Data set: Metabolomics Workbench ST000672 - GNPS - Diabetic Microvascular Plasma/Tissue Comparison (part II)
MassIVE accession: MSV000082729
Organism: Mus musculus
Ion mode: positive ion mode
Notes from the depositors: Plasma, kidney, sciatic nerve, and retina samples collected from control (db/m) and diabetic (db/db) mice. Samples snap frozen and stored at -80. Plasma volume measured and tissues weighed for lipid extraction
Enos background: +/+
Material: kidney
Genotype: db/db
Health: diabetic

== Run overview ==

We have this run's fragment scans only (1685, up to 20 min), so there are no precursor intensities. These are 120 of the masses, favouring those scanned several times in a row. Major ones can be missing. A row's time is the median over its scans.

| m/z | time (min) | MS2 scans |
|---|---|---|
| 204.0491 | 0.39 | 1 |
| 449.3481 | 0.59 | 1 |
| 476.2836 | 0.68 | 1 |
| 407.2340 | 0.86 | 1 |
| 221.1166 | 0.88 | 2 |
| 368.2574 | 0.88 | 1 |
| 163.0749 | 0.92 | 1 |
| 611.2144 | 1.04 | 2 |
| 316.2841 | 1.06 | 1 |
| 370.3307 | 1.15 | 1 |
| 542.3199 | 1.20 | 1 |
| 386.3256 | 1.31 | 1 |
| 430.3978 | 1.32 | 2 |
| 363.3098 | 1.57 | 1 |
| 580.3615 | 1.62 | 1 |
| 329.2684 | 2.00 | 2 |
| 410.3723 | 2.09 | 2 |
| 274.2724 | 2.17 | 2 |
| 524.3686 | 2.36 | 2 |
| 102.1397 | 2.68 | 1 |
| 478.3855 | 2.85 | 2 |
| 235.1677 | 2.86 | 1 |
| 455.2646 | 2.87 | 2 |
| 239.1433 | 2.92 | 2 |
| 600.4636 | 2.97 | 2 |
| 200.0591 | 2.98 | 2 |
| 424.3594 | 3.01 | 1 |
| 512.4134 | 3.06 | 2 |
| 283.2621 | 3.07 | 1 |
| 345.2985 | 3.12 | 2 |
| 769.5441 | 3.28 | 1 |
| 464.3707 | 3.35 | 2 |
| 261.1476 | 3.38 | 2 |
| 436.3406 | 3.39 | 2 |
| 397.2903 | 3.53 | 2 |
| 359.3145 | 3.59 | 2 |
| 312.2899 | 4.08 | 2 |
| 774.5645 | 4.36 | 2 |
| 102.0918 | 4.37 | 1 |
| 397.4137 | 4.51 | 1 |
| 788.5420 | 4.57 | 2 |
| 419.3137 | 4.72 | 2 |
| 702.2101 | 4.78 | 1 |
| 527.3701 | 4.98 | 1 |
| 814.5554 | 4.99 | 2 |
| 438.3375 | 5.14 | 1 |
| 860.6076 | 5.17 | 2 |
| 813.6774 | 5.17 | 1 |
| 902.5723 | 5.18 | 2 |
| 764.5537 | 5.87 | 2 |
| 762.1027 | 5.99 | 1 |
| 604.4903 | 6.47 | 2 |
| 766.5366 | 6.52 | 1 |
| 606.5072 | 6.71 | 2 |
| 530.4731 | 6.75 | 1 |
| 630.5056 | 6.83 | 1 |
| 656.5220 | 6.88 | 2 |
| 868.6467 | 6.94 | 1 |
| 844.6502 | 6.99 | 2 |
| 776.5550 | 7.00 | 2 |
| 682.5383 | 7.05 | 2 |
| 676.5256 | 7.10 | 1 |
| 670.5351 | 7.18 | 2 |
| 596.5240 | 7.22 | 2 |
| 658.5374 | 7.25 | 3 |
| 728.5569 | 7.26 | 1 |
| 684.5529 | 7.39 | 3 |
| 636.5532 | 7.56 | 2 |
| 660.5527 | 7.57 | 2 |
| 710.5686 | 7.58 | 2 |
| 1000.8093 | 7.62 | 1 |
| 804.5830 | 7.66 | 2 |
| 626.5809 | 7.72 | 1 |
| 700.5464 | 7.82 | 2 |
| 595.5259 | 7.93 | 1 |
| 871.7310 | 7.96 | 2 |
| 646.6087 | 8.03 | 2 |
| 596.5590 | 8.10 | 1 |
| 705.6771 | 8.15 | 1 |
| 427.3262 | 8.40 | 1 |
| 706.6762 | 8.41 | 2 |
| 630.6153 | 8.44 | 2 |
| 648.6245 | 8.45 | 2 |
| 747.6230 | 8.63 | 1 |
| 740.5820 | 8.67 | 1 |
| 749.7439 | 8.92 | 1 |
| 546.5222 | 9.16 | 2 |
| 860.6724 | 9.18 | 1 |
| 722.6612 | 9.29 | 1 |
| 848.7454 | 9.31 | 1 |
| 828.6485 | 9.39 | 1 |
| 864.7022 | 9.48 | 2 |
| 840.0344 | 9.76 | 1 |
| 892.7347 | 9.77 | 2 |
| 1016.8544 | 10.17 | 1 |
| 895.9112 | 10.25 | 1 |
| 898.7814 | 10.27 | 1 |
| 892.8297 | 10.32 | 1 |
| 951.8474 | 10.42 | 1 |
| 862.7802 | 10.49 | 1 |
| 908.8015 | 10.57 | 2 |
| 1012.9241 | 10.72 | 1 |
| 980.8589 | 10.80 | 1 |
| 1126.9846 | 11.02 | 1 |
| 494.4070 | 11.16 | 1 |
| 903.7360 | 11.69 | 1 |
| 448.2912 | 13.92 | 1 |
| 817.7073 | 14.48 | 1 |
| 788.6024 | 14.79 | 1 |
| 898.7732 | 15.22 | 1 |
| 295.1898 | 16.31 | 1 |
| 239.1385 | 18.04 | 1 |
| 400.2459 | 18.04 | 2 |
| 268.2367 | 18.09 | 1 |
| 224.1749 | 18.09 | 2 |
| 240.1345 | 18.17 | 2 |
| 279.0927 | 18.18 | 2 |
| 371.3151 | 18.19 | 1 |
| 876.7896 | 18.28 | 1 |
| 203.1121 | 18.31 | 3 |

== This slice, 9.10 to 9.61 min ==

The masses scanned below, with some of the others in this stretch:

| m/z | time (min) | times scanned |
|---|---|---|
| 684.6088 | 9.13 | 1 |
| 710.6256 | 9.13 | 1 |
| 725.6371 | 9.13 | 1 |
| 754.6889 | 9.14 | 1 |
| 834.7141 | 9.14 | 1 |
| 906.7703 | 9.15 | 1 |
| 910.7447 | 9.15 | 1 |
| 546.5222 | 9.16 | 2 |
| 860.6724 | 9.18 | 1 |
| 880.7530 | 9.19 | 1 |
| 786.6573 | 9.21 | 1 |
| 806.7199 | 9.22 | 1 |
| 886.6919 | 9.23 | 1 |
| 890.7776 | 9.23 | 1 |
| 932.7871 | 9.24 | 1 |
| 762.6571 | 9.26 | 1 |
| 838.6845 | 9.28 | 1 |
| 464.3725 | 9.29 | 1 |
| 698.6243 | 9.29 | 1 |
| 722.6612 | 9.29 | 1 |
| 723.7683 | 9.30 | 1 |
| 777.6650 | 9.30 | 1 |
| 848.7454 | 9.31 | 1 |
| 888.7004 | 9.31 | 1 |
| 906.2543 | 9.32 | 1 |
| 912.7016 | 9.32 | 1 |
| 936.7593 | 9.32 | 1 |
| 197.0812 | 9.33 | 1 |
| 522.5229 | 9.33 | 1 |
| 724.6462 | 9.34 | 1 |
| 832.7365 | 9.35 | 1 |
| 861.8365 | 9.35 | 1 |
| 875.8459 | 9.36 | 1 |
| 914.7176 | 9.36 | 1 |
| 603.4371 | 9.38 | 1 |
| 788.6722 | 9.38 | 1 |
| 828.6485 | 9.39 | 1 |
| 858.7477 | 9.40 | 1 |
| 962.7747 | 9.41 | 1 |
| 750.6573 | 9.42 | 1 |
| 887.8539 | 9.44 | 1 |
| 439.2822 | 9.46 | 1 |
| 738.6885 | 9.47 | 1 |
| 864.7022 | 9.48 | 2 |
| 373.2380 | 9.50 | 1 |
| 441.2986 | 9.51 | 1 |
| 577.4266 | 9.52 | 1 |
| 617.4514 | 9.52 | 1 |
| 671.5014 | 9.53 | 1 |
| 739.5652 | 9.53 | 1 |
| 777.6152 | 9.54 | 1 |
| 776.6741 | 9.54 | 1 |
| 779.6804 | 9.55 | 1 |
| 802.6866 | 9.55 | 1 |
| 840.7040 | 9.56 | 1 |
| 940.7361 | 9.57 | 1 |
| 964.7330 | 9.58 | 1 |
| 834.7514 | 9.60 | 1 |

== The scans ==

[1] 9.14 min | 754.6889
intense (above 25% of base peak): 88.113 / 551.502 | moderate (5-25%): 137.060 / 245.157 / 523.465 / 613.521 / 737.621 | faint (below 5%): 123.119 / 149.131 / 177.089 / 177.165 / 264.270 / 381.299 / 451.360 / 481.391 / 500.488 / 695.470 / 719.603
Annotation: Ion C46H92NO6+, likely [M+NH4]+ of C46H88O6; structure open. Confidence 0.95.
Peaks: 137.060 C8H9O2+; 177.165 C13H21+; 551.502 C35H67O4+

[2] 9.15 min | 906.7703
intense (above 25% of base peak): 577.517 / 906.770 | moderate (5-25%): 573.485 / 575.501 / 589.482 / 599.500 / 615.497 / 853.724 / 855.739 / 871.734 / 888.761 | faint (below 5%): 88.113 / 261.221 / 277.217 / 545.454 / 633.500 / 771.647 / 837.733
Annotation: Best ion formula, uncertain: C55H104NO8+.
Peaks: 261.221 C18H29O+; 277.217 C18H29O2+; 545.454 C35H61O4+; 573.485 C37H65O4+; 575.501 C37H67O4+; 577.517 C37H69O4+; 589.482 C37H65O5+; 853.724 C55H97O6+ (2 H2O + NH3 lost); 871.734 C55H99O7+ (H2O + NH3 lost); 888.761 C55H102NO7+ (H2O lost); 906.770 precursor

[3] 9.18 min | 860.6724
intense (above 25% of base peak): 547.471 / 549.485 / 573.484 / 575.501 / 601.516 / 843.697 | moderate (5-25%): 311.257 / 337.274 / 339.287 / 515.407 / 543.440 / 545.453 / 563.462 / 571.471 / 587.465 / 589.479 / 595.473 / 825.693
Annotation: Best ion formula, uncertain: C55H90NO6+.
Peaks: 311.257 C19H35O3+; 337.274 C21H37O3+; 339.287 C21H39O3+; 515.407 C33H55O4+; 543.440 C35H59O4+; 545.453 C35H61O4+; 547.471 C35H63O4+; 549.485 C35H65O4+; 571.471 C37H63O4+; 573.484 C37H65O4+; 575.501 C37H67O4+; 587.465 C37H63O5+; 589.479 C37H65O5+; 595.473 C39H63O4+; 601.516 C39H69O4+

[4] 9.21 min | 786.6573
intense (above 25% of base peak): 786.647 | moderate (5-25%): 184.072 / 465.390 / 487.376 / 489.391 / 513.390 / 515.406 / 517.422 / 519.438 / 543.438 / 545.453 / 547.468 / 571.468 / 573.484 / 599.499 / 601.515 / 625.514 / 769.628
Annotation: [M+NH4]+ of TG 46:5, C49H84O6 (rule-based lipid annotation).
Peaks: 487.376 C31H51O4+; 489.391 C31H53O4+; 517.422 C33H57O4+; 519.438 C33H59O4+; 543.438 C35H59O4+; 545.453 C35H61O4+; 601.515 C39H69O4+ (C10H19NO2 lost)

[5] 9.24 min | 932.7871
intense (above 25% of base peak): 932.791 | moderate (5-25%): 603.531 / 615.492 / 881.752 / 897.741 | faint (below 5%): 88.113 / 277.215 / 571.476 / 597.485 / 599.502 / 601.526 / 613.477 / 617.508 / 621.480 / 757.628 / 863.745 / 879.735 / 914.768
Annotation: The ion is C57H106NO8+.

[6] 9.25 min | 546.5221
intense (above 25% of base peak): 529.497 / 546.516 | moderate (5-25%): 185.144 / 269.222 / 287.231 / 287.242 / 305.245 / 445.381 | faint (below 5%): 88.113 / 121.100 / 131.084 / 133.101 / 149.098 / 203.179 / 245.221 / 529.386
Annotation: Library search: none. Candidate ion formulas, none certain: C36H68NO2+ 0.75. If C36H68NO2+: peaks explained: 529.497 C36H65O2+, 203.179 C15H23+, 121.100 C9H13+. Neutral losses: NH3 to 529.497.

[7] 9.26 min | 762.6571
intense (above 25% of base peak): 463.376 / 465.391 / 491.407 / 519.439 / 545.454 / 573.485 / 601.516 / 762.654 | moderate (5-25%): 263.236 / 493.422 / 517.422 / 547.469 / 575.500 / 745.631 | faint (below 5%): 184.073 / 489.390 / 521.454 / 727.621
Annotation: Lipid: TG 44:3 (C47H84O6, [M+NH4]+).
Peaks: 263.236 C18H31O+; 463.376 C29H51O4+; 465.391 C29H53O4+; 491.407 C31H55O4+; 493.422 C31H57O4+; 517.422 C33H57O4+; 519.439 C33H59O4+; 521.454 C33H61O4+; 545.454 C35H61O4+; 547.469 C35H63O4+; 573.485 C37H65O4+ (C10H23NO2 lost); 575.500 C37H67O4+ (C10H21NO2 lost); 601.516 C39H69O4+ (C8H19NO2 lost); 727.621 C47H83O5+ (H2O + NH3 lost); 745.631 C47H85O6+ (NH3 lost); 762.654 precursor

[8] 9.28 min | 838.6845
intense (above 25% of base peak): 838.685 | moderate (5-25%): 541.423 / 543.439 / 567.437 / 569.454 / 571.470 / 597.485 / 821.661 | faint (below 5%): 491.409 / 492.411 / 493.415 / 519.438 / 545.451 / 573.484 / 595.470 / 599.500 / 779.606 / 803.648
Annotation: Lipid: TG 50:7 (C53H88O6, [M+NH4]+).
Peaks: 491.409 C31H55O4+; 493.415 C30H55NO4+•; 519.438 C33H59O4+; 541.423 C35H57O4+; 543.439 C35H59O4+; 567.437 C37H59O4+; 569.454 C37H61O4+; 571.470 C37H63O4+; 595.470 C39H63O4+; 597.485 C39H65O4+; 599.500 C39H67O4+; 821.661 C53H89O6+ (NH3 lost); 838.685 precursor

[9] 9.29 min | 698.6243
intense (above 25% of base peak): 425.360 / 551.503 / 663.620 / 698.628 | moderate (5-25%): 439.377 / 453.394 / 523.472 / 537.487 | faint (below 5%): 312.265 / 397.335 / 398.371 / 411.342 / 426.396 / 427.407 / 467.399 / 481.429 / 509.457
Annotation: The ion is C42H84NO6+. Confidence 1.00. Class: Glycerolipids.
Peaks: 425.360 C26H49O4+; 439.377 C27H51O4+; 453.394 C28H53O4+; 523.472 C33H63O4+ (C9H21NO2 lost); 537.487 C34H65O4+ (C8H19NO2 lost); 551.503 C35H67O4+ (C7H17NO2 lost); 698.628 precursor

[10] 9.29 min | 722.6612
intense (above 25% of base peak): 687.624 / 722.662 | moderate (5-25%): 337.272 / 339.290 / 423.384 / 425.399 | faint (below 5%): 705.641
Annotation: The ion is C45H88NO5+.

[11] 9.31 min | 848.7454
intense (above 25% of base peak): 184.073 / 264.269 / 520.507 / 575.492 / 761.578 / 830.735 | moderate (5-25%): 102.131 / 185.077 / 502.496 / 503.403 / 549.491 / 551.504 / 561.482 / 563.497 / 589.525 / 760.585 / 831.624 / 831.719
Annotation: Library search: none. No confident formula. Neutral losses: NH3 to 831.719, H2O to 830.735.

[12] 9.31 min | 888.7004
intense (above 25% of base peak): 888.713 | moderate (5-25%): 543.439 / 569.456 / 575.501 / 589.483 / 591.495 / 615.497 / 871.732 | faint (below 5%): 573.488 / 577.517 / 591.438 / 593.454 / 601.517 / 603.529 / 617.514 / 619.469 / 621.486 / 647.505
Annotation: triacylglycerol; TG 54:10; C57H90O6; [M+NH4]+.
Peaks: 543.439 C35H59O4+; 569.456 C37H61O4+; 573.488 C37H65O4+; 575.501 C37H67O4+; 577.517 C37H69O4+; 589.483 C37H65O5+; 591.438 C39H59O4+; 591.495 C37H67O5+; 593.454 C39H61O4+; 601.517 C39H69O4+; 615.497 C39H67O5+; 617.514 C39H69O5+; 619.469 C41H63O4+; 621.486 C41H65O4+; 647.505 C43H67O4+; 888.713 precursor

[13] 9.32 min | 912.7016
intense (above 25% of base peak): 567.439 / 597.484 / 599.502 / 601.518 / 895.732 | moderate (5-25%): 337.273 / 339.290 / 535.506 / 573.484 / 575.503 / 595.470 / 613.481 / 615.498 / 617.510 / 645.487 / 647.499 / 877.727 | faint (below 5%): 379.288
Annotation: [M+NH4]+ of TG 56:12, C59H90O6 (rule-based lipid annotation).
Peaks: 337.273 C21H37O3+; 339.290 C21H39O3+; 535.506 C35H67O3+; 567.439 C37H59O4+; 575.503 C37H67O4+; 595.470 C39H63O4+; 597.484 C39H65O4+; 599.502 C39H67O4+; 601.518 C39H69O4+; 613.481 C39H65O5+; 615.498 C39H67O5+; 617.510 C46H65+; 645.487 C43H65O4+

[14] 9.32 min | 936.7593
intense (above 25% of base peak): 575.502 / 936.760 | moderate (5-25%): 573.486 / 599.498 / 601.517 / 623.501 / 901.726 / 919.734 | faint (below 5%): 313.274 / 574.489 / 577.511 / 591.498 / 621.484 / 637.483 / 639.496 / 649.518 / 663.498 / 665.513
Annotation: Best ion formula, uncertain: C59H102NO7+.
Peaks: 313.274 C19H37O3+; 573.486 C37H65O4+; 575.502 C37H67O4+; 591.498 C37H67O5+; 601.517 C39H69O4+; 621.484 C41H65O4+; 623.501 C41H67O4+; 637.483 C41H65O5+; 639.496 C41H67O5+; 649.518 C43H69O4+; 663.498 C43H67O5+; 665.513 C43H69O5+; 901.726 C59H97O6+ (H2O + NH3 lost); 919.734 C59H99O7+ (NH3 lost); 936.760 precursor

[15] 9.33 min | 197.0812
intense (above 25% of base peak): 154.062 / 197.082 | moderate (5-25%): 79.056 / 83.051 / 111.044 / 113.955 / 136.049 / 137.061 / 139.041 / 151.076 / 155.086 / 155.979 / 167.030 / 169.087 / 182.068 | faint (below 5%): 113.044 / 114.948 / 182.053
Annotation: Best ion formula, uncertain: C10H13O4+.

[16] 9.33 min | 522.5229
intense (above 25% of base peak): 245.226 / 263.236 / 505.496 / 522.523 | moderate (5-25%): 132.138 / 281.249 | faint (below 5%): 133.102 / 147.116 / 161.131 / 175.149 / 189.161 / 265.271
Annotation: The ion is C34H68NO2+. Confidence 0.99.
Peaks: 245.226 C18H29+; 263.236 C18H31O+; 505.496 C34H65O2+ (NH3 lost); 522.523 precursor

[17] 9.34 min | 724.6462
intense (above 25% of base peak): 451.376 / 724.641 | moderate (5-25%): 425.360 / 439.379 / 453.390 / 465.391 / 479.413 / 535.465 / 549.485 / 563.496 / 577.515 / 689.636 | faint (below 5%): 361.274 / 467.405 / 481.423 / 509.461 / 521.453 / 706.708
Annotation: The ion is C44H86NO6+. Confidence 1.00.
Peaks: 361.274 C23H37O3+; 425.360 C26H49O4+; 439.379 C27H51O4+; 451.376 C28H51O4+; 465.391 C29H53O4+; 481.423 C30H57O4+; 549.485 C35H65O4+ (C9H21NO2 lost); 577.515 C37H69O4+ (C7H17NO2 lost); 689.636 C44H83NO4+•; 724.641 precursor

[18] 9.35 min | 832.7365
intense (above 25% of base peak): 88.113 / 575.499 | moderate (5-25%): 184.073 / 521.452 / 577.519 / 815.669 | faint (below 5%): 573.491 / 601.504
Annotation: The ion is C52H98NO6+. This scan alone may not settle the call.

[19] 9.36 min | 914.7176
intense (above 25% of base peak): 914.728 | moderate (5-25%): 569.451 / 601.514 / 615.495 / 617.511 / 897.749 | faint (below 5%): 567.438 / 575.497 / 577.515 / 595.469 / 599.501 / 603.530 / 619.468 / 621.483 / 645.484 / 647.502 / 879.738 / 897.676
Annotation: triacylglycerol; TG 56:11; C59H92O6; [M+NH4]+.
Peaks: 567.438 C37H59O4+; 595.469 C39H63O4+; 599.501 C39H67O4+; 615.495 C39H67O5+; 617.511 C39H69O5+; 619.468 C41H63O4+; 645.484 C43H65O4+; 647.502 C43H67O4+; 914.728 precursor

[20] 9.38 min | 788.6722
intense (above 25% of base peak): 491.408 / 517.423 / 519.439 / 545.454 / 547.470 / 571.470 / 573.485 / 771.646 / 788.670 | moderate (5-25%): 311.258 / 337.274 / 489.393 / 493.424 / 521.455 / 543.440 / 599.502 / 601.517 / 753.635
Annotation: triacylglycerol; TG 46:4; C49H86O6; [M+NH4]+.
Peaks: 311.258 C19H35O3+; 337.274 C21H37O3+; 489.393 C31H53O4+; 491.408 C31H55O4+; 493.424 C31H57O4+; 517.423 C33H57O4+; 519.439 C33H59O4+; 521.455 C33H61O4+; 543.440 C35H59O4+; 545.454 C35H61O4+; 547.470 C35H63O4+; 571.470 C37H63O4+; 573.485 C37H65O4+; 599.502 C39H67O4+ (C10H23NO2 lost); 601.517 C39H69O4+ (C10H21NO2 lost); 753.635 C49H85O5+ (H2O + NH3 lost); 771.646 C49H87O6+ (NH3 lost); 788.670 precursor

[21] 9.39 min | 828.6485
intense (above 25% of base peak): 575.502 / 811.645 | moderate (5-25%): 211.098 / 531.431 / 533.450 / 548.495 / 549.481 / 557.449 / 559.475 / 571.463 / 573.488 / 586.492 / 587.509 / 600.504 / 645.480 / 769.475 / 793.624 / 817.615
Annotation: Best ion formula, uncertain: C47H91NO8P+. This scan alone may not settle the call. Confidence 0.73.
Peaks: 211.098 C14H13NO+•; 531.431 C33H57NO4+•; 559.475 C36H63O4+; 573.488 C37H65O4+; 575.502 C37H67O4+; 811.645 C47H90NO7P+•

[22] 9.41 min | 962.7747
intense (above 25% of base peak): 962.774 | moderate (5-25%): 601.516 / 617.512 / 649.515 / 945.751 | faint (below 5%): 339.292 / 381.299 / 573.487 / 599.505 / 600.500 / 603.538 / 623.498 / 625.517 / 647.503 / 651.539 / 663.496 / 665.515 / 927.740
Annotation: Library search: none. No confident formula. Neutral losses: NH3 to 945.751, H2O + NH3 to 927.740.

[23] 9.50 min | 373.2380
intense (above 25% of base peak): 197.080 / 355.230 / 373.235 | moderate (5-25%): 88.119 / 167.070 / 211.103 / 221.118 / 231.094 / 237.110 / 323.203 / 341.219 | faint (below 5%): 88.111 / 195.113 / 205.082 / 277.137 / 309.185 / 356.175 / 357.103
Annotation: Best ion formula, uncertain: C23H33O4+. This scan alone may not settle the call.

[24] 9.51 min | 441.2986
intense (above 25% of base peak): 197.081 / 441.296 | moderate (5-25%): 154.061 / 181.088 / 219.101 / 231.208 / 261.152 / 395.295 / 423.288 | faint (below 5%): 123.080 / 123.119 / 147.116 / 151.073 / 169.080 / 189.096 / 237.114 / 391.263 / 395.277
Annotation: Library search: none. No confident formula. Neutral losses: CH2O2 to 395.295. Small ions: 154.061 C6H8N3O2+.

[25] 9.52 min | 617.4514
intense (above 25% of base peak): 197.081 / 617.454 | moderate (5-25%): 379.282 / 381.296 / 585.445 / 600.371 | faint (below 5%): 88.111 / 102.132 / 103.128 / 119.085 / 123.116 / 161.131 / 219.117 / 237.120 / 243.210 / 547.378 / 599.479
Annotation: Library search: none. No confident formula. Small ions: 123.116 C9H15+, 88.111 C5H14N+.

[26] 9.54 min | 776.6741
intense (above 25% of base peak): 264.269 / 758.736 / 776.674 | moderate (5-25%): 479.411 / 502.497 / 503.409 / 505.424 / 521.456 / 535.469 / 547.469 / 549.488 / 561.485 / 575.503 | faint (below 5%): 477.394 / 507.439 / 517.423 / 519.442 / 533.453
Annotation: The ion is C48H90NO6+.

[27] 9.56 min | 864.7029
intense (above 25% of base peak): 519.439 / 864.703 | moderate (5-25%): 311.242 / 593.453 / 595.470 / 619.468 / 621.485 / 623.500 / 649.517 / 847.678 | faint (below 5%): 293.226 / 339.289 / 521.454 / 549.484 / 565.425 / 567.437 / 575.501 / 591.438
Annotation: [M+NH4]+ of TG 52:8, C55H90O6 (rule-based lipid annotation). Sum composition; the individual chains are not resolved.
Peaks: 293.226 C22H29+; 339.289 C21H39O3+; 519.439 C33H59O4+; 521.454 C33H61O4+; 565.425 C37H57O4+; 575.501 C37H67O4+; 591.438 C39H59O4+; 593.453 C39H61O4+; 595.470 C39H63O4+; 619.468 C41H63O4+; 621.485 C41H65O4+; 623.500 C41H67O4+; 649.517 C43H69O4+; 847.678 C55H91O6+ (NH3 lost); 864.703 precursor

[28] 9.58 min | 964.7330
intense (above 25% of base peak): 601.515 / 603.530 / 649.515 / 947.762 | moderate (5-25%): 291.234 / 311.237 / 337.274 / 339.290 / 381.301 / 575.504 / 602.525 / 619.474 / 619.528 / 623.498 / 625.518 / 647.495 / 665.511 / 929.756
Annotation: Best ion formula, uncertain: C63H98NO6+.

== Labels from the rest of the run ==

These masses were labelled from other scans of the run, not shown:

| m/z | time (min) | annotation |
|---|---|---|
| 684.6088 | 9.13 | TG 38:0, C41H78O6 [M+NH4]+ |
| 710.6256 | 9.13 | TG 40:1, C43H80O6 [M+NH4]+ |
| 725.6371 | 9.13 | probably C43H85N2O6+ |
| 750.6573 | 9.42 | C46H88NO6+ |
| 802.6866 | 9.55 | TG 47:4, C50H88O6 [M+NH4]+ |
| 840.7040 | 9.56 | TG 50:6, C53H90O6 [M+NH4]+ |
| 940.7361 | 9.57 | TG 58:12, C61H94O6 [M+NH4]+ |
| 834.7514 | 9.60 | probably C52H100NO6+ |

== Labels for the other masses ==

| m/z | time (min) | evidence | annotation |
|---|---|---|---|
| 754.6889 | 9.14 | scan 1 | probably C46H88O6 [M+NH4]+ |
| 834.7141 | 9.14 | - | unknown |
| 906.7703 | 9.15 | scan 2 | tentatively C55H104NO8+ |
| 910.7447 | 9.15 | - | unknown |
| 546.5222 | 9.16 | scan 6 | unknown |
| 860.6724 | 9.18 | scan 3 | tentatively C55H90NO6+ |
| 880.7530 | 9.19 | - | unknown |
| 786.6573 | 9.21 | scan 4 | TG 46:5, C49H84O6 [M+NH4]+ |
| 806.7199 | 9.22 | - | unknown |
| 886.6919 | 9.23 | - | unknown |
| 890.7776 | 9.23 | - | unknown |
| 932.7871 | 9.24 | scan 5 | probably C57H106NO8+ |
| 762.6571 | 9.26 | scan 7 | TG 44:3, C47H84O6 [M+NH4]+ |
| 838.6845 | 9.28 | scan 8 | TG 50:7, C53H88O6 [M+NH4]+ |
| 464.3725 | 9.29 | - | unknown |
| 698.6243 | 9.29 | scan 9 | C42H84NO6+ |
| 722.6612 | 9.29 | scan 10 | probably C45H88NO5+ |
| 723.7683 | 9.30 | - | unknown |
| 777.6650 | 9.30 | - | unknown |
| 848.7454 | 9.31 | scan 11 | unknown |
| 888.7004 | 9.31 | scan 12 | TG 54:10, C57H90O6 [M+NH4]+ |
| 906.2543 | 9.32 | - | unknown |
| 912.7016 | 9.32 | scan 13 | TG 56:12, C59H90O6 [M+NH4]+ |
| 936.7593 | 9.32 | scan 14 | tentatively C59H102NO7+ |
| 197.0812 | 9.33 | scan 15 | tentatively C10H13O4+ |
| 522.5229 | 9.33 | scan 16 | C34H68NO2+ |
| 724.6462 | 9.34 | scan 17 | C44H86NO6+ |
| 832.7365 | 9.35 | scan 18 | probably C52H98NO6+ |
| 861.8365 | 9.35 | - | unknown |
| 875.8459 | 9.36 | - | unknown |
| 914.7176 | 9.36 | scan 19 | TG 56:11, C59H92O6 [M+NH4]+ |
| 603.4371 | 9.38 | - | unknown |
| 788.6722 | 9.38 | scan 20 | TG 46:4, C49H86O6 [M+NH4]+ |
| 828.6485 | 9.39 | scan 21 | tentatively C47H91NO8P+ |
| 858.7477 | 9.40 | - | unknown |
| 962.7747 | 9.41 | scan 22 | unknown |
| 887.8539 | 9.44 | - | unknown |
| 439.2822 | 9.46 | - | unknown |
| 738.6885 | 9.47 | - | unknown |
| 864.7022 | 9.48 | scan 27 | TG 52:8, C55H90O6 [M+NH4]+ |
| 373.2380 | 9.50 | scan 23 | tentatively C23H33O4+ |
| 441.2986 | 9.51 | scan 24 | unknown |
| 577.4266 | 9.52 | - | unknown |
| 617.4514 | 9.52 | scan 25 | unknown |
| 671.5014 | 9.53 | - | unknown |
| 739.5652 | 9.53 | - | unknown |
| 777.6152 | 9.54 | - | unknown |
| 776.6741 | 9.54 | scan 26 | probably C48H90NO6+ |
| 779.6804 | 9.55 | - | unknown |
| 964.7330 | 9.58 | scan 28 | tentatively C63H98NO6+ |